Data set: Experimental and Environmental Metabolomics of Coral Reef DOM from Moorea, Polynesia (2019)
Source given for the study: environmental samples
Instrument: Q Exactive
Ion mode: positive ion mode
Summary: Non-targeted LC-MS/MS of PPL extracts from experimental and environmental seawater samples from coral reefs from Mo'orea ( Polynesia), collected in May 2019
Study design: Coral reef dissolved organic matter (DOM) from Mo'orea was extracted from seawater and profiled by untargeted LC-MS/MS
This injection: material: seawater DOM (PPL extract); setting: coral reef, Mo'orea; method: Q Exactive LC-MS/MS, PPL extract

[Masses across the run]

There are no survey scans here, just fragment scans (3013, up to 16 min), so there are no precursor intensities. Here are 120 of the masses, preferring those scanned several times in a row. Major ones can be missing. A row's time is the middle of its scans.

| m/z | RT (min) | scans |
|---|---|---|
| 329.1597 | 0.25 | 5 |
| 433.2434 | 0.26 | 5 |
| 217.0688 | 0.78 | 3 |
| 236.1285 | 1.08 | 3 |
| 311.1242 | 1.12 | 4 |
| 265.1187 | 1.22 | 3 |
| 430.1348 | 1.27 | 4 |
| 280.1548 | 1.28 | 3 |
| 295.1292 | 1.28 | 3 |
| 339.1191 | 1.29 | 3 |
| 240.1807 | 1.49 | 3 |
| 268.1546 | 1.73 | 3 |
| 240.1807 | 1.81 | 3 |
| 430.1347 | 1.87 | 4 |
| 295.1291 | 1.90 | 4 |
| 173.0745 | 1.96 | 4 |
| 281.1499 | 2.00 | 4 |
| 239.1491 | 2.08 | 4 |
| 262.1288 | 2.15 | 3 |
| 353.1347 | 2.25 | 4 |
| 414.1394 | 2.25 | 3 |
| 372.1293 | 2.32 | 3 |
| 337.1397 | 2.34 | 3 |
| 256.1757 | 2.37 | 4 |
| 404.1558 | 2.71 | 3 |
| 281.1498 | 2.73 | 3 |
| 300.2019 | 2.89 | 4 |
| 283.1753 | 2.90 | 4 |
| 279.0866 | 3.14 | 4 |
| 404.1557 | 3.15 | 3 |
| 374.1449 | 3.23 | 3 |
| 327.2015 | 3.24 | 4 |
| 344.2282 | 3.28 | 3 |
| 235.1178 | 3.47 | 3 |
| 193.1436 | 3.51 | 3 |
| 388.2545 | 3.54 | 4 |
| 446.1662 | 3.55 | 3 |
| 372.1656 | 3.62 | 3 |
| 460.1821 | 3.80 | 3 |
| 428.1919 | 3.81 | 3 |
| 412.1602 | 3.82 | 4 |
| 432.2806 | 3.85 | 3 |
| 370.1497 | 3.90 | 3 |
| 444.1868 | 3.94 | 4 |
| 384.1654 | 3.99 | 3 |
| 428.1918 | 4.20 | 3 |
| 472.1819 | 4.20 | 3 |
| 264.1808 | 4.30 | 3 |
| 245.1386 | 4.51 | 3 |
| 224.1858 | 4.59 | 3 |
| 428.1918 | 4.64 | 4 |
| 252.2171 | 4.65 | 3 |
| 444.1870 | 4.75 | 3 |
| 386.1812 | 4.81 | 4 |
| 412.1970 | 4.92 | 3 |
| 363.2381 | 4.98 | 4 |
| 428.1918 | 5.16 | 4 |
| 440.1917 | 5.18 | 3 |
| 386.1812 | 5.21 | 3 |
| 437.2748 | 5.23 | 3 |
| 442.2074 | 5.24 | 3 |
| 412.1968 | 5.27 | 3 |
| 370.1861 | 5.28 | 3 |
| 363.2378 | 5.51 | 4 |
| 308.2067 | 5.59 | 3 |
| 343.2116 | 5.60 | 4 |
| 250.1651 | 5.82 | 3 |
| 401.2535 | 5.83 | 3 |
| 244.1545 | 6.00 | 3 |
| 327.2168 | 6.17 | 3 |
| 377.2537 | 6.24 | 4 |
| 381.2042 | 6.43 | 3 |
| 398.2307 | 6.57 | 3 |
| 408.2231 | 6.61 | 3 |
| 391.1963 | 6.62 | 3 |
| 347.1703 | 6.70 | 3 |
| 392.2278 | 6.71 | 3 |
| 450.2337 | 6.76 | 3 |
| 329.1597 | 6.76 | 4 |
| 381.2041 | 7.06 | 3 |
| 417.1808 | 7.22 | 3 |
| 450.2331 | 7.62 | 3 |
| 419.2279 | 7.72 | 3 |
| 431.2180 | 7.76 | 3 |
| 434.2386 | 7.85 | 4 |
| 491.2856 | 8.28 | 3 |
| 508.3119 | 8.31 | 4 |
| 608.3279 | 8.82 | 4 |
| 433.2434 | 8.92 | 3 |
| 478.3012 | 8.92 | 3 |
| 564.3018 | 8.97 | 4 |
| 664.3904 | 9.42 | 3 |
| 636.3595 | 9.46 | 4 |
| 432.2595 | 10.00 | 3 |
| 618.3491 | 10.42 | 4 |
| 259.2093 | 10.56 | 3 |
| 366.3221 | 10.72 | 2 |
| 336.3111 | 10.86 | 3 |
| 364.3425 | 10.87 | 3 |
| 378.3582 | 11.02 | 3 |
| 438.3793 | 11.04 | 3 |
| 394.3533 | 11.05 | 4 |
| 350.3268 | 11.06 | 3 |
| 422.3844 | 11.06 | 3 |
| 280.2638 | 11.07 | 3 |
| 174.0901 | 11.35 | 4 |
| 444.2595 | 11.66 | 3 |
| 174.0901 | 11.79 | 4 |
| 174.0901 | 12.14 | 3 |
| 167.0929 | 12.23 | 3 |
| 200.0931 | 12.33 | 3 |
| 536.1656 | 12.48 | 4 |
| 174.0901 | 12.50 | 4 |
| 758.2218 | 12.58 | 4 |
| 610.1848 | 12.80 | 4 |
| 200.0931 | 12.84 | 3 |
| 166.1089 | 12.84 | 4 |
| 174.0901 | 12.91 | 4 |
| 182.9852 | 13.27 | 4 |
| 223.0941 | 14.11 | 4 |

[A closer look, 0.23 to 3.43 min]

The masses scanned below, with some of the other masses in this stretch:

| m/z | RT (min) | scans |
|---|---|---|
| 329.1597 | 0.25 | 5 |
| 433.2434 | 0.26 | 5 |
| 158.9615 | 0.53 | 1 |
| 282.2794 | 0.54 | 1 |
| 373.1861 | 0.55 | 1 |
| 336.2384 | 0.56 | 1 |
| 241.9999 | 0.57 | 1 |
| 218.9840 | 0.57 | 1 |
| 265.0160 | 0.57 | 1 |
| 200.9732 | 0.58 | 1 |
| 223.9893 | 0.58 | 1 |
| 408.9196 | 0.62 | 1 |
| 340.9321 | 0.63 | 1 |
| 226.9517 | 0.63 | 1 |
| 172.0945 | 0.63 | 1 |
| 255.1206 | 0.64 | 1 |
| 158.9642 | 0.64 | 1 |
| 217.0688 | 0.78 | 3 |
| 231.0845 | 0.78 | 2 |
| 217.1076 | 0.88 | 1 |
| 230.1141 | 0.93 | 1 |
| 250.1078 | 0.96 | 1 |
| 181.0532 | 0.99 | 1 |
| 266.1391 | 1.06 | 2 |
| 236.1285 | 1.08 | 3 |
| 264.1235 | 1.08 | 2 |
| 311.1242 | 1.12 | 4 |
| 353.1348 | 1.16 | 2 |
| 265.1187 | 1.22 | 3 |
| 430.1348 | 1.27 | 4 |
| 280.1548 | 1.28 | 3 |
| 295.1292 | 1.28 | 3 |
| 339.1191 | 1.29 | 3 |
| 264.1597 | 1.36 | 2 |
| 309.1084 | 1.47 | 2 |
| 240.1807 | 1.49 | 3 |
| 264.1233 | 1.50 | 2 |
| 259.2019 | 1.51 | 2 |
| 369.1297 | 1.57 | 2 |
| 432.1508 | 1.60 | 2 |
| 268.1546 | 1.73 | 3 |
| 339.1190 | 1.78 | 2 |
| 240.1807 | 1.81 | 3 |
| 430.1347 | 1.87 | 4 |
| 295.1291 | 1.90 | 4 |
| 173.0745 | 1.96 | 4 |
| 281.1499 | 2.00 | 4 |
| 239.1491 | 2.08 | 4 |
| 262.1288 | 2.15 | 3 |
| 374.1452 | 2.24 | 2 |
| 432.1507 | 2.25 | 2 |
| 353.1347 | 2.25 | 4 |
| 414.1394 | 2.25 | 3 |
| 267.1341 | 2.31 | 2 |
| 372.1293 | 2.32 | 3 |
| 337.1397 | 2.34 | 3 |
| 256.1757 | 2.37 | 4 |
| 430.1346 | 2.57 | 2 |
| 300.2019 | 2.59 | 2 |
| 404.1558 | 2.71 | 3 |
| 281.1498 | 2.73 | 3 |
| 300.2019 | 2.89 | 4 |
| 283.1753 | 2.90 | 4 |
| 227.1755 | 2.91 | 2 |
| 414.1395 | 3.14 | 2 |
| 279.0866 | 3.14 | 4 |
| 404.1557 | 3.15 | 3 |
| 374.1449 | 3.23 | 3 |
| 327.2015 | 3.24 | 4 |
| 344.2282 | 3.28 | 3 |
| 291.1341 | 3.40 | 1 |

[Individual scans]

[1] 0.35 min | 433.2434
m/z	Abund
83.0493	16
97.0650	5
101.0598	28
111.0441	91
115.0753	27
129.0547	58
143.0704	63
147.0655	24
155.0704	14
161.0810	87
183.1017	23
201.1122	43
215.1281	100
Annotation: Likely formula C21H36O9 ([M+H]+, ion C21H37O9+). (p = 0.75).
Peak formulas, by exact mass:
  m/z 83.0493 C5H7O+
  m/z 97.0650 C6H9O+
  m/z 101.0598 C5H9O2+
  m/z 111.0441 C6H7O2+
  m/z 115.0753 C6H11O2+
  m/z 143.0704 C7H11O3+
  m/z 155.0704 C8H11O3+
  m/z 161.0810 C7H13O4+
  m/z 183.1017 C10H15O3+
  m/z 201.1122 C10H17O4+
  m/z 215.1281 C11H19O4+

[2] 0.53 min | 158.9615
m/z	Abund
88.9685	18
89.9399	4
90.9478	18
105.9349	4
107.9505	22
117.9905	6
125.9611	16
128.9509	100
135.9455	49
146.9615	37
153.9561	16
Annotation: Reads as salt cluster ion. (p = 0.80)

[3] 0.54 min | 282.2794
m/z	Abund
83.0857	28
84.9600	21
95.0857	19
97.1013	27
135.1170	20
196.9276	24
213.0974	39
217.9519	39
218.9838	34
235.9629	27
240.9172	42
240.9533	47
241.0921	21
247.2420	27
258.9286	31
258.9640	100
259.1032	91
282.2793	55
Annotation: Ion formula C18H36NO+; adduct and structure open. A better scan would help confirm this. Much of the strong signal is not assigned to this ion.

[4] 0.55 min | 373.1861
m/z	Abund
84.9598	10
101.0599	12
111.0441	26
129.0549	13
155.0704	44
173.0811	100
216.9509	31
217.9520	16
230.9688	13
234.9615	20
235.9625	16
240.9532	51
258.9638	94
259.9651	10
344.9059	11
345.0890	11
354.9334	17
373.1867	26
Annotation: Ion formula C18H29O8+; adduct and structure open. A better scan would help confirm this.

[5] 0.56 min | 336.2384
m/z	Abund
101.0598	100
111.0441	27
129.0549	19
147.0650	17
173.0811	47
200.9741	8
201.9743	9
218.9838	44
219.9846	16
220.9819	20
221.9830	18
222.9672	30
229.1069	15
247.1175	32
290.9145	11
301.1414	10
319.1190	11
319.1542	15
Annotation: Tentative composition C16H34NO6+. The call may need more than this one scan.

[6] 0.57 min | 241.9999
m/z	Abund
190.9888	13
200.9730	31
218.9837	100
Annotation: Reads as inorganic or metal-containing ion. (p = 0.80)

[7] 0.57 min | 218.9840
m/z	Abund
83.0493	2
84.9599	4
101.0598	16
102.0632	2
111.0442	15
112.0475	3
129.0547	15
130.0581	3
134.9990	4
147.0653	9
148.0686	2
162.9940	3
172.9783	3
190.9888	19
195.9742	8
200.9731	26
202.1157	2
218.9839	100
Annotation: Reads as inorganic or metal-containing ion. A better scan would help confirm this. (p = 0.78)

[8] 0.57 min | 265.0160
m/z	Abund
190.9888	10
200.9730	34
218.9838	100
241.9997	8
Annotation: Reads as metal adduct ion. (p = 0.66)

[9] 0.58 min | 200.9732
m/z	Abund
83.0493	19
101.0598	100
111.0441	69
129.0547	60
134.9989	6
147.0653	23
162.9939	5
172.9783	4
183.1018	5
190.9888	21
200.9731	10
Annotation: Unassigned.

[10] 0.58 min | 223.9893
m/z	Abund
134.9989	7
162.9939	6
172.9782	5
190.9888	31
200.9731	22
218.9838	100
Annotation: Reads as metal adduct ion. (p = 0.58)

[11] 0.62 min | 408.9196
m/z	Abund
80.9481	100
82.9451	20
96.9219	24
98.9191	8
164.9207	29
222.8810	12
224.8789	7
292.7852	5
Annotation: Reads as inorganic or metal-containing ion. (p = 0.80)

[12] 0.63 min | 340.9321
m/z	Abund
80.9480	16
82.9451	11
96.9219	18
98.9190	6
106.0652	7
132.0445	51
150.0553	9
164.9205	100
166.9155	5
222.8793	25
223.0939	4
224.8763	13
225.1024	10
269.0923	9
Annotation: Reads as inorganic or metal-containing ion. (p = 0.80)

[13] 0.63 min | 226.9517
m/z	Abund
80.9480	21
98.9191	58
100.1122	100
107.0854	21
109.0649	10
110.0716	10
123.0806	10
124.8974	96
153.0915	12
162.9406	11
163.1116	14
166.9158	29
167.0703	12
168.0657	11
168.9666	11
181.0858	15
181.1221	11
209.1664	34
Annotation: Reads as salt cluster ion. A better scan would help confirm this. (p = 0.95)

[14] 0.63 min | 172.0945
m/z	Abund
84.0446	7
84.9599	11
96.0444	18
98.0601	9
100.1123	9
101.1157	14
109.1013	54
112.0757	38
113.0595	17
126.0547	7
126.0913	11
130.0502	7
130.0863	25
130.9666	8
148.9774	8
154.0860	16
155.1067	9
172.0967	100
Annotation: Likely formula C8H13NO3 ([M+H]+, ion C8H14NO3+). (p = 0.81).
Peak formulas, by exact mass:
  m/z 84.0446 C4H6NO+
  m/z 96.0444 C5H6NO+
  m/z 98.0601 C5H8NO+
  m/z 100.1123 C6H14N+
  m/z 112.0757 C6H10NO+
  m/z 113.0595 C6H9O2+
  m/z 126.0547 C6H8NO2+
  m/z 126.0913 C7H12NO+
  m/z 130.0502 C5H8NO3+
  m/z 130.0863 C6H12NO2+
  m/z 154.0860 C8H12NO2+
  m/z 172.0967 C8H14NO3+ (precursor)

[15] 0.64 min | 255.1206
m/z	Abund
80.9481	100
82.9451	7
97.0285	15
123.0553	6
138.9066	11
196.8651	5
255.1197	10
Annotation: Tentative composition C11H20NaO5+. This ion alone may not settle the call. Much of the strong signal is not assigned to this ion.

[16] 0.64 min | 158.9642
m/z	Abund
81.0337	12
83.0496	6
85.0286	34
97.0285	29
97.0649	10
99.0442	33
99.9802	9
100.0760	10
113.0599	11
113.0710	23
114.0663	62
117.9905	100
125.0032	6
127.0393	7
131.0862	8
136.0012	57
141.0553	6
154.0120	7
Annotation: Reads as salt cluster ion. A better scan would help confirm this. (p = 0.78)

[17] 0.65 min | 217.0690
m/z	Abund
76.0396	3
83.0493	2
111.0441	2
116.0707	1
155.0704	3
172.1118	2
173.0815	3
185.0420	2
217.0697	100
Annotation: Tentative composition C7H14NaO6+. A better scan would help confirm this.

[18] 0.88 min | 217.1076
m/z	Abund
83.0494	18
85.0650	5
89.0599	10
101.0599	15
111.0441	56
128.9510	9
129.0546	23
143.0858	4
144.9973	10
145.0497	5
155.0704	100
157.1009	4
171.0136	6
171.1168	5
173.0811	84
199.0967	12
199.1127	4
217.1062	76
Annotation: Tentatively Lactone G (AA-DEG), O=C1CCCCC(=O)OCCOCCO1 or a related isomer (C10H16O5, [M+H]+). (p = 0.60).
Peak formulas, by exact mass:
  m/z 83.0494 C5H7O+
  m/z 85.0650 C5H9O+
  m/z 89.0599 C4H9O2+
  m/z 101.0599 C5H9O2+
  m/z 111.0441 C6H7O2+
  m/z 145.0497 C6H9O4+
  m/z 155.0704 C8H11O3+
  m/z 173.0811 C8H13O4+
  m/z 199.0967 C10H15O4+
  m/z 217.1062 C10H17O5+ (precursor)
Structure candidates for C10H16O5 [M+H]+, most likely first:
  Lactone G (AA-DEG), O=C1CCCCC(=O)OCCOCCO1 43%
  none of these 57%

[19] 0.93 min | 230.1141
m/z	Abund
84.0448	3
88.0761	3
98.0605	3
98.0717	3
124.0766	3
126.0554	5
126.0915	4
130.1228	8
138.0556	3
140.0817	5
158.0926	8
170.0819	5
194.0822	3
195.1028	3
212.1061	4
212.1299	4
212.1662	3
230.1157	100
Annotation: Neutral losses: C5H8O4 to 98.0717. Ranked ion formulas (unconfirmed): C9H16N3O4+ 0.79. Top candidate: [M+H]+ of C9H15N3O4. Under C9H16N3O4+: peaks explained: 170.0819 C8H12NO3+, 158.0926 C6H12N3O2+, 140.0817 C6H10N3O+, 138.0556 C7H8NO2+, 130.1228 C7H16NO+, 126.0915 C7H12NO+, 126.0554 C6H8NO2+, 124.0766 C7H10NO+, 98.0717 C4H8N3+, 98.0605 C5H8NO+, 88.0761 C4H10NO+, 84.0448 C4H6NO+.

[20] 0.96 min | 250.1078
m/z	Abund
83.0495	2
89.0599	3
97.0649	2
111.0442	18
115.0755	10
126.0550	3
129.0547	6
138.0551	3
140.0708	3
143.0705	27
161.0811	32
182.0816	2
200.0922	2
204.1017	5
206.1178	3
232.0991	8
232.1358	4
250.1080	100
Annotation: Ion formula C13H16NO4+; adduct and structure open. (p = 0.96).
Peak formulas, by exact mass:
  m/z 83.0495 C5H7O+
  m/z 89.0599 C4H9O2+
  m/z 97.0649 C6H9O+
  m/z 111.0442 C6H7O2+
  m/z 115.0755 C6H11O2+
  m/z 126.0550 C6H8NO2+
  m/z 138.0551 C7H8NO2+
  m/z 140.0708 C7H10NO2+
  m/z 143.0705 C7H11O3+
  m/z 161.0811 C7H13O4+
  m/z 182.0816 C9H12NO3+
  m/z 200.0922 C9H14NO4+
  m/z 204.1017 C12H14NO2+
  m/z 206.1178 C12H16NO2+
  m/z 250.1080 C13H16NO4+ (precursor)

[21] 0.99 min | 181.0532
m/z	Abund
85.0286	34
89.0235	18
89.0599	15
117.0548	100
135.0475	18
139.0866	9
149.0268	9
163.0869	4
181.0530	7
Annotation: Likely formula C6H12O4S ([M+H]+, ion C6H13O4S+). (p = 0.90).
Peak formulas, by exact mass:
  m/z 85.0286 C4H5O2+
  m/z 89.0235 C3H5O3+
  m/z 89.0599 C4H9O2+
  m/z 117.0548 C5H9O3+
  m/z 135.0475 C5H11O2S+
  m/z 149.0268 C5H9O3S+
  m/z 181.0530 C6H13O4S+ (precursor)

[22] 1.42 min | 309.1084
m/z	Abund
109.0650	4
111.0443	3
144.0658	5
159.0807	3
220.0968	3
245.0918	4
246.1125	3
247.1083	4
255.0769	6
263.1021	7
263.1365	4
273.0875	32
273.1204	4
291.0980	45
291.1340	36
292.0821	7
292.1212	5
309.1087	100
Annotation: Ion formula C14H17N2O6+; adduct and structure open. (p = 1.00).
Peak formulas, by exact mass:
  m/z 109.0650 C7H9O+
  m/z 111.0443 C6H7O2+
  m/z 144.0658 C6H10NO3+
  m/z 159.0807 C11H11O+
  m/z 220.0968 C12H14NO3+
  m/z 245.0918 C13H13N2O3+
  m/z 247.1083 C13H15N2O3+
  m/z 255.0769 C14H11N2O3+
  m/z 263.1021 C13H15N2O4+
  m/z 273.0875 C14H13N2O4+
  m/z 291.0980 C14H15N2O5+
  m/z 292.0821 C14H14NO6+
  m/z 309.1087 C14H17N2O6+ (precursor)

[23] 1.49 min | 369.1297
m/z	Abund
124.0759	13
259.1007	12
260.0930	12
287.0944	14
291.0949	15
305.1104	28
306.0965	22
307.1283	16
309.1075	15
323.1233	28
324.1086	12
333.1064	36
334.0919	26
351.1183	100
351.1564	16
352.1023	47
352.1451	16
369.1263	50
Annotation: Ion formula C16H21N2O8+; adduct and structure open. (p = 0.94).
Peak formulas, by exact mass:
  m/z 124.0759 C7H10NO+
  m/z 291.0949 C11H17NO8+•
  m/z 305.1104 C12H19NO8+•
  m/z 306.0965 C15H16NO6+
  m/z 307.1283 C15H19N2O5+
  m/z 309.1075 C14H17N2O6+
  m/z 323.1233 C15H19N2O6+
  m/z 324.1086 C15H18NO7+
  m/z 334.0919 C16H16NO7+
  m/z 351.1183 C16H19N2O7+
  m/z 352.1023 C16H18NO8+
  m/z 369.1263 C16H21N2O8+ (precursor)

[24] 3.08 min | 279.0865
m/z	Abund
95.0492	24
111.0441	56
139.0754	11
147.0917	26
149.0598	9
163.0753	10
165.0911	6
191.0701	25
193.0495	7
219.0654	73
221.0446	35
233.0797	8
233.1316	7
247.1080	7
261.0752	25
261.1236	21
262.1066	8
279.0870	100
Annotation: Tentative composition C14H15O6+. (p = 0.75).
Peak formulas, by exact mass:
  m/z 95.0492 C6H7O+
  m/z 111.0441 C6H7O2+
  m/z 139.0754 C8H11O2+
  m/z 149.0598 C9H9O2+
  m/z 163.0753 C10H11O2+
  m/z 165.0911 C10H13O2+
  m/z 191.0701 C11H11O3+
  m/z 193.0495 C10H9O4+
  m/z 219.0654 C12H11O4+
  m/z 221.0446 C11H9O5+
  m/z 261.0752 C14H13O5+
  m/z 279.0870 C14H15O6+ (precursor)

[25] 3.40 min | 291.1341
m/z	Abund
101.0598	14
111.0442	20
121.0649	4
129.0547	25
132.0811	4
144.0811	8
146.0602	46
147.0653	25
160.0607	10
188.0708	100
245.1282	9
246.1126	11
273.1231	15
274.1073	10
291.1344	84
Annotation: Likely 2-[[1-carboxy-2-(1H-indol-3-yl)ethyl]amino]butanoic acid, CCC(NC(Cc1c[nH]c2ccccc12)C(=O)O)C(=O)O or a close isomer (C15H18N2O4, [M+H]+). (p = 0.76).
Peak formulas, by exact mass:
  m/z 101.0598 C5H9O2+
  m/z 111.0442 C6H7O2+
  m/z 121.0649 C8H9O+
  m/z 132.0811 C9H10N+
  m/z 144.0811 C10H10N+
  m/z 146.0602 C9H8NO+
  m/z 160.0607 C6H10NO4+
  m/z 188.0708 C11H10NO2+
  m/z 245.1282 C14H17N2O2+
  m/z 246.1126 C14H16NO3+
  m/z 273.1231 C15H17N2O3+
  m/z 274.1073 C15H16NO4+
  m/z 291.1344 C15H19N2O4+ (precursor)

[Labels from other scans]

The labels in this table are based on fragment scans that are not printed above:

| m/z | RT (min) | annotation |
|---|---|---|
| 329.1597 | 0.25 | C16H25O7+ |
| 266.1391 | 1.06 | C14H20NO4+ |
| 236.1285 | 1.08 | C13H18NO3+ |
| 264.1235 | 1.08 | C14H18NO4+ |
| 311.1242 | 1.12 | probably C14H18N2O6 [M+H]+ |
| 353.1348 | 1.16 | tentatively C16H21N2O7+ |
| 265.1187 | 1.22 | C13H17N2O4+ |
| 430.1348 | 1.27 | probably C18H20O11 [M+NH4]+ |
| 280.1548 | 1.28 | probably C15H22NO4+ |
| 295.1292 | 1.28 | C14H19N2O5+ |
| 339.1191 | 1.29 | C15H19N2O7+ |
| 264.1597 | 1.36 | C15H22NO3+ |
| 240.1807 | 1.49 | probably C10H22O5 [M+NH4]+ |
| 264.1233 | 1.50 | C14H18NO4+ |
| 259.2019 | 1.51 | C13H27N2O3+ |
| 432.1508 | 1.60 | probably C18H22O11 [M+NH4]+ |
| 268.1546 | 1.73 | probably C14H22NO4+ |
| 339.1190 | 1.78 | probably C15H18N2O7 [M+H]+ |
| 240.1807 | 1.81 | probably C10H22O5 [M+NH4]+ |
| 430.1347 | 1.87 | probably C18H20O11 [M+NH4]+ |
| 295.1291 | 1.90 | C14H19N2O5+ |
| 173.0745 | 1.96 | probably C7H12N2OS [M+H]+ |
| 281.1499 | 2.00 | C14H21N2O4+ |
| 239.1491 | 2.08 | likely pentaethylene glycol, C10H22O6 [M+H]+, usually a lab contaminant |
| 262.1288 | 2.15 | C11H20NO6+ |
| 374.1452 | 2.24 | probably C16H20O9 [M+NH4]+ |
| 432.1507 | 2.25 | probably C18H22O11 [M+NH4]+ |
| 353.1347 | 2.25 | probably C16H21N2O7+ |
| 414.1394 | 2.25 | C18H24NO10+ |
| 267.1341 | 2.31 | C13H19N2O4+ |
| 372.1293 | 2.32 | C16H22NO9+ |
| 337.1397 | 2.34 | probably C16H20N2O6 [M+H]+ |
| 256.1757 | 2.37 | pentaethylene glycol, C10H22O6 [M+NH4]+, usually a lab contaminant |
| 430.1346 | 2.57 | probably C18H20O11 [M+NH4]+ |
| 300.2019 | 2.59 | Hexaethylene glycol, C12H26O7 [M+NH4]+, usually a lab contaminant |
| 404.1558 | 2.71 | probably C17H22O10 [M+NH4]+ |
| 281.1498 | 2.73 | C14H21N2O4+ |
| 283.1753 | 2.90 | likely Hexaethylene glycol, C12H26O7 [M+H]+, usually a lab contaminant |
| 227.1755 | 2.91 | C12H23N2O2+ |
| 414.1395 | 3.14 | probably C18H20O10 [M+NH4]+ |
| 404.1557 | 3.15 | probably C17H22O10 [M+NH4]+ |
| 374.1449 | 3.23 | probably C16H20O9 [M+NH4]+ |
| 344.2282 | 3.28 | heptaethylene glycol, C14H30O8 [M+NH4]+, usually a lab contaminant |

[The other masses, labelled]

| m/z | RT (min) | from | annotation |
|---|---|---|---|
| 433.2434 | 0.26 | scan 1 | probably C21H36O9 [M+H]+ |
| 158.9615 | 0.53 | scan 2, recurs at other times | probably a salt cluster ion (perhaps background, or a peak's tail) |
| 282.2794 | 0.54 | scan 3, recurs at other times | probably C18H36NO+ (the spectrum may be mixed) (perhaps background, or a peak's tail) |
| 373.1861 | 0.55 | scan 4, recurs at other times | probably C18H29O8+ (perhaps background, or a peak's tail) |
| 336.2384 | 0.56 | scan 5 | tentatively C16H34NO6+ |
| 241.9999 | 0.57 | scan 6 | probably an inorganic or metal-containing ion |
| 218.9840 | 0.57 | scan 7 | probably an inorganic or metal-containing ion |
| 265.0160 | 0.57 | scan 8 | probably a metal adduct ion |
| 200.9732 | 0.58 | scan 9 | no label |
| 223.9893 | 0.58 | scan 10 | probably a metal adduct ion |
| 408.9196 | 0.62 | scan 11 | probably an inorganic or metal-containing ion |
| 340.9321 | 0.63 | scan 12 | probably an inorganic or metal-containing ion |
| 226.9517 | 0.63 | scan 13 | probably a salt cluster ion |
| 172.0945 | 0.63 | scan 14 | probably C8H13NO3 [M+H]+ |
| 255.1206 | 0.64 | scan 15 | tentatively C11H20NaO5+ (the spectrum may be mixed) |
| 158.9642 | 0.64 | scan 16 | probably a salt cluster ion |
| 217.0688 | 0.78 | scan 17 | tentatively C7H14NaO6+ |
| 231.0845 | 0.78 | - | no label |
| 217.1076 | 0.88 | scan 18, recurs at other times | tentatively Lactone G (AA-DEG) or an isomer, C10H16O5 [M+H]+, usually a lab contaminant (perhaps background, or a peak's tail) |
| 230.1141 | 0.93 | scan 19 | no label |
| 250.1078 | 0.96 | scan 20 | C13H16NO4+ |
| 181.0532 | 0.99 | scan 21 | probably C6H12O4S [M+H]+ |
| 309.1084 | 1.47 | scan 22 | C14H17N2O6+ |
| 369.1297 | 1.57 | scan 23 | C16H21N2O8+ |
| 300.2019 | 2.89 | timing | probably [M+NH4]+ of the molecule that gives 283.1753 (likely Hexaethylene glycol), usually a lab contaminant |
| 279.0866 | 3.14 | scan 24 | tentatively C14H15O6+ |
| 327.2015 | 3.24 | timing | probably [M+H]+ of the molecule that gives 344.2282 (heptaethylene glycol), usually a lab contaminant |
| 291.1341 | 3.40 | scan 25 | likely 2-[[1-carboxy-2-(1H-indol-3-yl)ethyl]amino]butanoic acid or an isomer, C15H18N2O4 [M+H]+ |

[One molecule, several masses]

- At 2.90 min, 2 masses probably come from one molecule, likely Hexaethylene glycol (C12H26O7), usually a lab contaminant: 283.1753 [M+H]+ and 300.2019 [M+NH4]+.
- At 3.28 min, 2 masses probably come from one molecule, heptaethylene glycol (C14H30O8), usually a lab contaminant: 344.2282 [M+NH4]+ and 327.2015 [M+H]+.